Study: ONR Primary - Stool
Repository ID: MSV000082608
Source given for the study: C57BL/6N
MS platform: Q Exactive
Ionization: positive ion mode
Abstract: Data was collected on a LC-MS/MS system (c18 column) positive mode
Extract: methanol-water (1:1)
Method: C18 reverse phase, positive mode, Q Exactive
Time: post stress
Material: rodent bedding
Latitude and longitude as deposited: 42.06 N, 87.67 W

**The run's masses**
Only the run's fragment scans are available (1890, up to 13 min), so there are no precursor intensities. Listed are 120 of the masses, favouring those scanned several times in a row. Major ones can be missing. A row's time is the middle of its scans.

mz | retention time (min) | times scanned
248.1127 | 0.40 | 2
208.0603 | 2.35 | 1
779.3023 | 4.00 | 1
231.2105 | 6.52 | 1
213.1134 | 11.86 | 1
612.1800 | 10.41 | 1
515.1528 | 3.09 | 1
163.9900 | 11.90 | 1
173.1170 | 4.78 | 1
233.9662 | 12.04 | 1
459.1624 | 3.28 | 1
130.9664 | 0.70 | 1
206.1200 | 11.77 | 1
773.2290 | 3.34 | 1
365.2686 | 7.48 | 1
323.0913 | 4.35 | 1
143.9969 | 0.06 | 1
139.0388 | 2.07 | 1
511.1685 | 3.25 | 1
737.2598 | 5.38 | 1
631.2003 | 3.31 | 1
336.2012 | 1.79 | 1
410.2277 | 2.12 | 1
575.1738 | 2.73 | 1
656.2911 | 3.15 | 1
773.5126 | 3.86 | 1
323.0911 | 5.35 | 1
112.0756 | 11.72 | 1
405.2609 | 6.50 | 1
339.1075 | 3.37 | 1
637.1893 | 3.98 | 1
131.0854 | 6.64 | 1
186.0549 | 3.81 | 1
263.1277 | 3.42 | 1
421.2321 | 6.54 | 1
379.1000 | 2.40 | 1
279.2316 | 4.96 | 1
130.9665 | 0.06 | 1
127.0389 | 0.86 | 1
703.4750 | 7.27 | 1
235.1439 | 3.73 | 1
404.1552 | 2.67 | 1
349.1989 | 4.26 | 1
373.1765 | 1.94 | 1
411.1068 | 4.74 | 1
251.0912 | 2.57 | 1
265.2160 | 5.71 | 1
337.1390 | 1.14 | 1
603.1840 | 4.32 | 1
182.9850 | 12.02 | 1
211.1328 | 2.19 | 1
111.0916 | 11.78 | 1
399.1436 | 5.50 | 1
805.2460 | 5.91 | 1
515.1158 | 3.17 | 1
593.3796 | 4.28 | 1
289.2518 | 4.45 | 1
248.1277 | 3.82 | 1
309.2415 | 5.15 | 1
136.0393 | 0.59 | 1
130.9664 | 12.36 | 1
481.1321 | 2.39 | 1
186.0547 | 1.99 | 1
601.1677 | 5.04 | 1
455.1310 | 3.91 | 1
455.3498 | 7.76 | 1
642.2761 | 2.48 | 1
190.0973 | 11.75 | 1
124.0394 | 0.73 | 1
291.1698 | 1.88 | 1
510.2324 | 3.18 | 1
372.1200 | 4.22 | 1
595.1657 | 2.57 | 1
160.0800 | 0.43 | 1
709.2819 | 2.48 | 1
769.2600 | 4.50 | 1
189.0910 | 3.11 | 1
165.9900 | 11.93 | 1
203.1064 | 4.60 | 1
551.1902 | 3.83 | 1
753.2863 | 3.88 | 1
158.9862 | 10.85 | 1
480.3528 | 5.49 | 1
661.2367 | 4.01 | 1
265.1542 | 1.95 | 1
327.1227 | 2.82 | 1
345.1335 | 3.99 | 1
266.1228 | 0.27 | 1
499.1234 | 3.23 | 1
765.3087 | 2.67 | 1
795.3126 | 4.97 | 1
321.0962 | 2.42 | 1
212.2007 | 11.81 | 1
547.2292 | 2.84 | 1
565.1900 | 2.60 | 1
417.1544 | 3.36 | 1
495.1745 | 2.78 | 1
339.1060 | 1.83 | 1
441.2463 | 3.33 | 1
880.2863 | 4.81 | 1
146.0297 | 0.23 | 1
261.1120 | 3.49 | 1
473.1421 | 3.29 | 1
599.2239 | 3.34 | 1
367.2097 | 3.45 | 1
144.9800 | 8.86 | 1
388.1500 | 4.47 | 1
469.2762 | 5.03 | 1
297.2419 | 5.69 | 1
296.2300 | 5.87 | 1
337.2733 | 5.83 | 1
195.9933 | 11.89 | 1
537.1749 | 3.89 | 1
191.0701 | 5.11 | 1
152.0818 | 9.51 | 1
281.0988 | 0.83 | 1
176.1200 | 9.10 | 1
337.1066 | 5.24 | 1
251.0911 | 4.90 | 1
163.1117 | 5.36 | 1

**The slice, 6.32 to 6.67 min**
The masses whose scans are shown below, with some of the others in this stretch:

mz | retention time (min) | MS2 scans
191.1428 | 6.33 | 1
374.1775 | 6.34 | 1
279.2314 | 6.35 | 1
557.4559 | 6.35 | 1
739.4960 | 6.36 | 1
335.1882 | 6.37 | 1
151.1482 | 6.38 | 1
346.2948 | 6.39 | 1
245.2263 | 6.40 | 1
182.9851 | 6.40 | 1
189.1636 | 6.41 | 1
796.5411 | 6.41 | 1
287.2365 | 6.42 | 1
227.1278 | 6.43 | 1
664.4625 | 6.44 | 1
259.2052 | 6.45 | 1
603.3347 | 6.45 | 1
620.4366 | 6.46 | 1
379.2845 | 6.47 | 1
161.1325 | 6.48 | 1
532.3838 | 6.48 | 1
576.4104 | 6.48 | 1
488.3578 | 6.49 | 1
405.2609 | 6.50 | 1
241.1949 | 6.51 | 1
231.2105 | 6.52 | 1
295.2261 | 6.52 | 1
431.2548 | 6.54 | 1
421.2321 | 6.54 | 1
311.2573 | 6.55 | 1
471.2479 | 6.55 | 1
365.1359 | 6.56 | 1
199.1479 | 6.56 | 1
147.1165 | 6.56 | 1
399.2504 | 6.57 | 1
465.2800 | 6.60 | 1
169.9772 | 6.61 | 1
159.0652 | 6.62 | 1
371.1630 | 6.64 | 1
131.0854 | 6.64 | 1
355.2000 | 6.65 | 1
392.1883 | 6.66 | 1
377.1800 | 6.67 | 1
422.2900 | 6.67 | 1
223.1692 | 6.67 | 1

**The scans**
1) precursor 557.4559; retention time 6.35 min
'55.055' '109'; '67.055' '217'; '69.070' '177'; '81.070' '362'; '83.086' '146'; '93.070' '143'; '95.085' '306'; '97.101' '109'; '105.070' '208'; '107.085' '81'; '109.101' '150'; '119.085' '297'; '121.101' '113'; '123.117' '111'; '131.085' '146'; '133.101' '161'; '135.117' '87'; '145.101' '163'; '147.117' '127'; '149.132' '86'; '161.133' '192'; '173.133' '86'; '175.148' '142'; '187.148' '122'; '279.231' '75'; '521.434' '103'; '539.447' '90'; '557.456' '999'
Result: Ion formula C36H61O4+; adduct and structure open.
Peak assignments:
- 55.055 C4H7+
- 67.055 C5H7+
- 69.070 C5H9+
- 81.070 C6H9+
- 83.086 C6H11+
- 93.070 C7H9+
- 95.085 C7H11+
- 97.101 C7H13+
- 105.070 C8H9+
- 107.085 C8H11+
- 109.101 C8H13+
- 119.085 C9H11+
- 121.101 C9H13+
- 123.117 C9H15+
- 131.085 C10H11+
- 133.101 C10H13+
- 135.117 C10H15+
- 145.101 C11H13+
- 147.117 C11H15+
- 149.132 C11H17+
- 161.133 C12H17+
- 173.133 C13H17+
- 175.148 C13H19+
- 187.148 C14H19+
- 279.231 C18H31O2+
- 521.434 C36H57O2+ (loss of 2 H2O)
- 539.447 C36H59O3+ (loss of H2O)
- 557.456 precursor

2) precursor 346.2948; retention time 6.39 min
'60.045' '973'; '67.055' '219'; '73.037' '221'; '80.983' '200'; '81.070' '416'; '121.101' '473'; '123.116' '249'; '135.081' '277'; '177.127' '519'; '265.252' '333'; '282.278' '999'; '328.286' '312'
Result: Ion formula C19H40NO4+; adduct and structure open.
Peak assignments:
- 60.045 C2H6NO+
- 67.055 C5H7+
- 81.070 C6H9+
- 121.101 C9H13+
- 123.116 C9H15+
- 135.081 C9H11O+
- 177.127 C12H17O+
- 265.252 C18H33O+
- 328.286 C19H38NO3+ (loss of H2O)

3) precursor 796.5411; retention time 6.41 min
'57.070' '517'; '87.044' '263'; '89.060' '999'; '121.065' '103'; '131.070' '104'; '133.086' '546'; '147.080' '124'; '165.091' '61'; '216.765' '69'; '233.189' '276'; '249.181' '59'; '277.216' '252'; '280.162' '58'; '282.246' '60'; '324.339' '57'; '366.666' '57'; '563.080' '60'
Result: Likely formula C40H74O14 ([M+NH4]+, ion C40H78NO14+).
Chance of each structure for C40H74O14 [M+NH4]+:
- Triton X-100.13, CC(C)(C)CC(C)(C)c1ccc(OCCOCCOCCOCCOCCOCCOCCOCCOCCOCCOCCOCCOCCO)cc1, p=0.48
- CCCCCCCCc1ccc(OCCOCCOCCOCCOCCOCCOCCOCCOCCOCCOCCOCCOCCO)cc1, p=0.15
- none of these, p=0.37
Peak assignments:
- 57.070 C4H9+
- 87.044 C4H7O2+
- 89.060 C4H9O2+
- 121.065 C8H9O+
- 131.070 C6H11O3+
- 133.086 C6H13O3+
- 147.080 C10H11O+
- 165.091 C10H13O2+
- 233.189 C16H25O+
- 277.216 C18H29O2+

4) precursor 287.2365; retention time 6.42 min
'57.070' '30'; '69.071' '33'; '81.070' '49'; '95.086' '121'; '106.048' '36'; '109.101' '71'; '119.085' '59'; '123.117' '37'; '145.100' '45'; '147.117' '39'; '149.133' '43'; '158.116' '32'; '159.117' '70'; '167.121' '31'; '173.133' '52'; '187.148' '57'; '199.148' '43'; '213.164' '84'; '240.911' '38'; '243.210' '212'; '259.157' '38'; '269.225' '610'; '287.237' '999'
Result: Ion formula C20H31O+; adduct and structure open.

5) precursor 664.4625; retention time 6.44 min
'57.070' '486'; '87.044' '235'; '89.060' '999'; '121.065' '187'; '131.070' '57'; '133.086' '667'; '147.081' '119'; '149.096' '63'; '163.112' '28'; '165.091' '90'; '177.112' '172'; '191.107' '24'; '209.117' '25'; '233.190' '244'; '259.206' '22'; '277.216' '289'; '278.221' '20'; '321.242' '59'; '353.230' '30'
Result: Level 3: related to the [M+NH4]+ ion of Nonoxynol-9, CCCCCCCCCc1ccc(OCCOCCOCCOCCOCCOCCOCCOCCOCCO)cc1, with +CH2O (+30.0106 Da). So [M+NH4]+ of C34H62O11. The link is tentative.
Peak assignments:
- 57.070 C4H9+
- 87.044 C4H7O2+
- 89.060 C4H9O2+
- 121.065 C8H9O+
- 131.070 C6H11O3+
- 133.086 C6H13O3+
- 147.081 C10H11O+
- 149.096 C10H13O+
- 163.112 C11H15O+
- 165.091 C10H13O2+
- 177.112 C8H17O4+
- 191.107 C12H15O2+
- 209.117 C12H17O3+
- 277.216 C18H29O2+
- 321.242 C20H33O3+

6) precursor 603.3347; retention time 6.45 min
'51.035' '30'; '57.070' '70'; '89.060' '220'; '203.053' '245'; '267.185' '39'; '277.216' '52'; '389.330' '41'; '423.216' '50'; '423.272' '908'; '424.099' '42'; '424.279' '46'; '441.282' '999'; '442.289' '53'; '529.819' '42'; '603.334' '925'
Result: Likely formula C28H52O12 ([M+Na]+, ion C28H52NaO12+).
Peak assignments:
- 57.070 C4H9+
- 89.060 C4H9O2+
- 203.053 C6H12NaO6+
- 277.216 C18H29O2+
- 423.272 C22H40NaO6+ (loss of C6H12O6)
- 441.282 C22H42NaO7+ (loss of C6H10O5)
- 603.334 precursor

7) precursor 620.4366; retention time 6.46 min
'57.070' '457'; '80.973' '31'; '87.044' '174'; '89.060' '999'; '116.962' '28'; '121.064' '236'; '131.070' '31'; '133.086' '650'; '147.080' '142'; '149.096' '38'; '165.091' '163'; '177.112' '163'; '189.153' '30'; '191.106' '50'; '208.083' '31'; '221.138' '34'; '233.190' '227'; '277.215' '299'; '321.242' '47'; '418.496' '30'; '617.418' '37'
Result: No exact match. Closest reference: Nonoxynol-9, CCCCCCCCCc1ccc(OCCOCCOCCOCCOCCOCCOCCOCCOCCO)cc1 ([M+NH4]+ 634.4525), shifted by -14.0157 (-CH2). Likely C32H58O10, observed as [M+NH4]+. Probably one CH2 fewer (demethylated form or lower homolog); the site is not known. Treat the relationship as a lead only.
Peak assignments:
- 57.070 C4H9+
- 87.044 C4H7O2+
- 89.060 C4H9O2+
- 121.064 C8H9O+
- 131.070 C6H11O3+
- 133.086 C6H13O3+
- 147.080 C10H11O+
- 149.096 C10H13O+
- 165.091 C10H13O2+
- 177.112 C8H17O4+
- 191.106 C12H15O2+
- 221.138 C10H21O5+
- 233.190 C16H25O+
- 277.215 C18H29O2+
- 321.242 C20H33O3+

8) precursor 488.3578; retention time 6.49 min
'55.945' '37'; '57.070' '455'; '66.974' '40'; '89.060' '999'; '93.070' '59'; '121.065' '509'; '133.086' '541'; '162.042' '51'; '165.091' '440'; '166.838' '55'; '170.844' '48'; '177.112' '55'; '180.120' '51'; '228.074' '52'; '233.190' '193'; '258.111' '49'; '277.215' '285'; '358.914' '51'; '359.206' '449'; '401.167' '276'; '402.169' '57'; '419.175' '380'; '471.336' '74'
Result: Likely CC(C)(C)CC(C)(C)c1ccc(OCCOCCOCCOCCOCCOCCO)cc1 (C26H46O7, [M+NH4]+).
Chance of each structure for C26H46O7 [M+NH4]+:
- CC(C)(C)CC(C)(C)c1ccc(OCCOCCOCCOCCOCCOCCO)cc1, p=0.75
- none of these, p=0.25
Peak assignments:
- 57.070 C4H9+
- 93.070 C7H9+
- 121.065 C8H9O+
- 165.091 C10H13O2+
- 233.190 C16H25O+
- 359.206 C18H31O7+ (loss of C8H19N)

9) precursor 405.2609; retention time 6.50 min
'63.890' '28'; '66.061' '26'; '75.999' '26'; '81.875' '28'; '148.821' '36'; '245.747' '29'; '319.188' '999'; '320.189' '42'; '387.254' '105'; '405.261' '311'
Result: [M+Na]+ of C22H38O5; best candidate, uncertain: misoprostol, CCCCC(C)(O)CC=CC1C(O)CC(=O)C1CCCCCCC(=O)OC. A better scan would help confirm this.
Chance of each structure for C22H38O5 [M+Na]+:
- misoprostol, CCCCC(C)(O)CC=CC1C(O)CC(=O)C1CCCCCCC(=O)OC, p=0.53
- 15(R)-15-methyl Prostaglandin F2-alpha methyl ester, CCCCCC(C)(O)C=CC1C(O)CC(O)C1CC=CCCCC(=O)OC, p=0.08
- 16,16-dimethyl Prostaglandin E1, CCCCC(C)(C)C(O)C=CC1C(O)CC(=O)C1CCCCCCC(=O)O, p=0.04
- none of these, p=0.35
Peak assignments:
- 319.188 C17H28NaO4+ (loss of C5H10O)
- 405.261 precursor

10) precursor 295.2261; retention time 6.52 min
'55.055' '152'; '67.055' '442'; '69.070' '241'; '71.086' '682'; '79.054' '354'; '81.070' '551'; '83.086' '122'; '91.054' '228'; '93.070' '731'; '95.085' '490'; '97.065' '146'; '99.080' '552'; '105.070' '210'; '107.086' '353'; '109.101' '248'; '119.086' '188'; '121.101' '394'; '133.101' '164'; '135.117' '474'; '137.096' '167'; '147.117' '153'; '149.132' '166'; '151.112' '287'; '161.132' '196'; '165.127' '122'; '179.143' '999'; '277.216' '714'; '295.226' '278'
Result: Likely formula C18H30O3 ([M+H]+, ion C18H31O3+). Likely class: Fatty Acyls.
Peak assignments:
- 55.055 C4H7+
- 67.055 C5H7+
- 69.070 C5H9+
- 71.086 C5H11+
- 79.054 C6H7+
- 81.070 C6H9+
- 83.086 C6H11+
- 91.054 C7H7+
- 93.070 C7H9+
- 95.085 C7H11+
- 97.065 C6H9O+ (loss of C12H22O2)
- 99.080 C6H11O+ (loss of C12H20O2)
- 105.070 C8H9+ (loss of C10H22O3)
- 107.086 C8H11+ (loss of C10H20O3)
- 109.101 C8H13+ (loss of C10H18O3)
- 119.086 C9H11+ (loss of C9H20O3)
- 121.101 C9H13+ (loss of C9H18O3)
- 133.101 C10H13+ (loss of C8H18O3)
- 135.117 C10H15+ (loss of C8H16O3)
- 137.096 C9H13O+ (loss of C9H18O2)
- 147.117 C11H15+ (loss of C7H16O3)
- 149.132 C11H17+ (loss of C7H14O3)
- 151.112 C10H15O+ (loss of C8H16O2)
- 161.132 C12H17+ (loss of C6H14O3)
- 165.127 C11H17O+ (loss of C7H14O2)
- 179.143 C12H19O+ (loss of C6H12O2)
- 277.216 C18H29O2+ (loss of H2O)
- 295.226 precursor

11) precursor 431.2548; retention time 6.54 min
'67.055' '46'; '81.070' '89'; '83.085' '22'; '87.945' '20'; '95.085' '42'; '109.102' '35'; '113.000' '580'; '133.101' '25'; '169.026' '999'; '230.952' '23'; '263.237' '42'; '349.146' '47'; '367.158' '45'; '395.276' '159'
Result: Candidate ion formulas, none certain: C22H40O6P+, score 0.55; C24H40KO4+, score 0.09. If right, neutral C22H39O6P, [M+H]+. Assuming C22H40O6P+: assigned product ions: 263.237 C18H31O+, 169.026 C4H10O5P+, 113.000 CH6O4P+, 95.085 C7H11+, 81.070 C6H9+, 67.055 C5H7+.

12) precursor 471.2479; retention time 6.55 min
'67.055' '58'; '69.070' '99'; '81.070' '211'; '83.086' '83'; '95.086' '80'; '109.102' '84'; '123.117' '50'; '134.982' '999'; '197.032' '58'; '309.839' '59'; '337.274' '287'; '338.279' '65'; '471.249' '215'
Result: [M+Na]+ of C22H41O7P; a weak lead is CCCCCC=CCC=CCCCCCCCC(=O)OCC(O)COP(=O)(O)OC or something close to it.
Peak assignments:
- 67.055 C5H7+
- 69.070 C5H9+
- 81.070 C6H9+
- 83.086 C6H11+
- 95.086 C7H11+
- 109.102 C8H13+
- 123.117 C9H15+
- 134.982 CH5NaO4P+
- 337.274 C21H37O3+ (loss of CH4NaO4P)
- 471.249 precursor

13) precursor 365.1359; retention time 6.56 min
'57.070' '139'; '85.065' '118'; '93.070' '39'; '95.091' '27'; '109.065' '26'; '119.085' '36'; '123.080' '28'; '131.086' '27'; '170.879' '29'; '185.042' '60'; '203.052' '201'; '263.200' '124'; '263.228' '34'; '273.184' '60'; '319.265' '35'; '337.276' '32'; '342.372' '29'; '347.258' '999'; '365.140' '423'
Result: Tentative composition C20H22NaO5+. A better scan would help confirm this.

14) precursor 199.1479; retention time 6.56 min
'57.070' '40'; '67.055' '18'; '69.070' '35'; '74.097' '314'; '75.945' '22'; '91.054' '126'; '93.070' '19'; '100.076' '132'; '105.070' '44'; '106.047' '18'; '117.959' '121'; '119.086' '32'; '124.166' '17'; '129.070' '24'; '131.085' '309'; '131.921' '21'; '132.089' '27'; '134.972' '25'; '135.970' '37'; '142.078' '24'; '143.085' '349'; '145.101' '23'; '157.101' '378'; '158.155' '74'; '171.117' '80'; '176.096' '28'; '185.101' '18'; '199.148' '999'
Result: Tentative composition C15H19+.
Peak assignments:
- 57.070 C4H9+ (loss of C11H10)
- 67.055 C5H7+ (loss of C10H12)
- 69.070 C5H9+ (loss of C10H10)
- 91.054 C7H7+ (loss of C8H12)
- 93.070 C7H9+ (loss of C8H10)
- 105.070 C8H9+ (loss of C7H10)
- 119.086 C9H11+ (loss of C6H8)
- 129.070 C10H9+ (loss of C5H10)
- 131.085 C10H11+ (loss of C5H8)
- 143.085 C11H11+ (loss of C4H8)
- 145.101 C11H13+ (loss of C4H6)
- 157.101 C12H13+ (loss of C3H6)
- 171.117 C13H15+ (loss of C2H4)
- 199.148 precursor

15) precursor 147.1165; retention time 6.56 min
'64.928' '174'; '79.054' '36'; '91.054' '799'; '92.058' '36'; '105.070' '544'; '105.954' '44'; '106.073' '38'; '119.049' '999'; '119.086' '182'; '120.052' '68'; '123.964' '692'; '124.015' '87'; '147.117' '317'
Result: Tentative composition C11H15+.

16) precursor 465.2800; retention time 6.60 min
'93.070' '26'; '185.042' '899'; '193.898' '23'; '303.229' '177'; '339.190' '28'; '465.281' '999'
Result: Tentative composition C24H42NaO7+. A better scan would help confirm this.
Peak assignments:
- 185.042 C6H10NaO5+
- 303.229 C18H32NaO2+ (loss of C6H10O5)
- 465.281 precursor

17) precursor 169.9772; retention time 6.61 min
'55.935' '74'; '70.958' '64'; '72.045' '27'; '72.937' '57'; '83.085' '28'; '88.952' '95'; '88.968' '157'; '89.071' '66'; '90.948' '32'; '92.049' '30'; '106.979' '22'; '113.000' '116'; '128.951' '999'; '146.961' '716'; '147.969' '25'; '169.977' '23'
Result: Reads as inorganic or metal-containing ion.

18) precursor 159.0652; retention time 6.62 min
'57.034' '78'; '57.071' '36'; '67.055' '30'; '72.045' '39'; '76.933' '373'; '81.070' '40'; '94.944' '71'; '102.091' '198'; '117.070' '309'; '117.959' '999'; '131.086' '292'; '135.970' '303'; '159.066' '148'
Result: Reads as inorganic or metal-containing ion. A better scan would help confirm this.

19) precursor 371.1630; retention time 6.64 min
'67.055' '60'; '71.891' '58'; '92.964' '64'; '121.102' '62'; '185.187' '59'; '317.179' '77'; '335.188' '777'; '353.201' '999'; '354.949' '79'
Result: Low-mass fragments fit 121.102 C9H13+, 67.055 C5H7+.

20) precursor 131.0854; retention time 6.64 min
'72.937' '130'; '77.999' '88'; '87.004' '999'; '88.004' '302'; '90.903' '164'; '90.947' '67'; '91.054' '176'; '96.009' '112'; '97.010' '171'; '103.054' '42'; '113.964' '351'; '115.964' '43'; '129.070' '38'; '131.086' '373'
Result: Tentative composition C10H11+. Much of the strong signal is not assigned to this ion.

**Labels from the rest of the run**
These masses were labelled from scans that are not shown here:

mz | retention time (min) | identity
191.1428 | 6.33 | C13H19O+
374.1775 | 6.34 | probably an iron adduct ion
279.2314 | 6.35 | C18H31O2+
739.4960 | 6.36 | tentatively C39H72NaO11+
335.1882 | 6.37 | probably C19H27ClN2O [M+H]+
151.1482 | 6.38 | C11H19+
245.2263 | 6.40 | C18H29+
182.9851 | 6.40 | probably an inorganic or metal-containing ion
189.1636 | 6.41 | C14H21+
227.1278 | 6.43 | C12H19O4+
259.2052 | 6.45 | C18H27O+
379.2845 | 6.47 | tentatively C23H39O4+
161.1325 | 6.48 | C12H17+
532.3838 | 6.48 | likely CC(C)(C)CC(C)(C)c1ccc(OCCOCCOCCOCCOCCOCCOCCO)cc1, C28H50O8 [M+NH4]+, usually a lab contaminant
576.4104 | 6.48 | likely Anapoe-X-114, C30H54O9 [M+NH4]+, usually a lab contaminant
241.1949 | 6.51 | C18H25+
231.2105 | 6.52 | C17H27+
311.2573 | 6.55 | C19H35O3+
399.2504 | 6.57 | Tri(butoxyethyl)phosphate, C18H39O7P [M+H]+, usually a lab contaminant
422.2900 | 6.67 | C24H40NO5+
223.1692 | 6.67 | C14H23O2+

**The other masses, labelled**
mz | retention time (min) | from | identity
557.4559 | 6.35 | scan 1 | C36H61O4+
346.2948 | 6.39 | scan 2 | C19H40NO4+
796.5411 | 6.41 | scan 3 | probably C40H74O14 [M+NH4]+
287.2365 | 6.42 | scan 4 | probably C20H31O+
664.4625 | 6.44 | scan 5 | probably C34H62O11 [M+NH4]+, in a PEG-type series, so probably a contaminant
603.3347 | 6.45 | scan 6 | probably C28H52O12 [M+Na]+
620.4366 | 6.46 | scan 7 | probably C32H58O10 [M+NH4]+, in a PEG-type series, so probably a contaminant
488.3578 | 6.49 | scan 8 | likely CC(C)(C)CC(C)(C)c1ccc(OCCOCCOCCOCCOCCOCCO)cc1, C26H46O7 [M+NH4]+, usually a lab contaminant
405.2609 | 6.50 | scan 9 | tentatively misoprostol, C22H38O5 [M+Na]+
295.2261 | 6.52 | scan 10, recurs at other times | probably C18H30O3 [M+H]+ (perhaps background, or a peak's tail)
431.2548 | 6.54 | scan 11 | not assigned
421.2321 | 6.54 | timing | probably [M+Na]+ of the molecule that gives 399.2504 (Tri(butoxyethyl)phosphate), usually a lab contaminant
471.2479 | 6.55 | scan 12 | tentatively CCCCCC=CCC=CCCCCCCCC(=O)OCC(O)COP(=O)(O)OC or an isomer, C22H41O7P [M+Na]+
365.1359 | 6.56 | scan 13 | tentatively C20H22NaO5+
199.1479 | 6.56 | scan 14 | tentatively C15H19+
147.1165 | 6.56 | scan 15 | tentatively C11H15+
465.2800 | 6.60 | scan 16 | tentatively C24H42NaO7+
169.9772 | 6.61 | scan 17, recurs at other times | probably an inorganic or metal-containing ion (perhaps background, or a peak's tail)
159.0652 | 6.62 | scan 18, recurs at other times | probably an inorganic or metal-containing ion (perhaps background, or a peak's tail)
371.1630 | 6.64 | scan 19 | not assigned
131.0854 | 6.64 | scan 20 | tentatively C10H11+ (the spectrum may be mixed)
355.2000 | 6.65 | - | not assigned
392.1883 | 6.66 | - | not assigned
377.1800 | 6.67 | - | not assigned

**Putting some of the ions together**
- At 6.57 min, 2 masses probably come from one molecule, Tri(butoxyethyl)phosphate (C18H39O7P), usually a lab contaminant: 399.2504 [M+H]+ and 421.2321 [M+Na]+.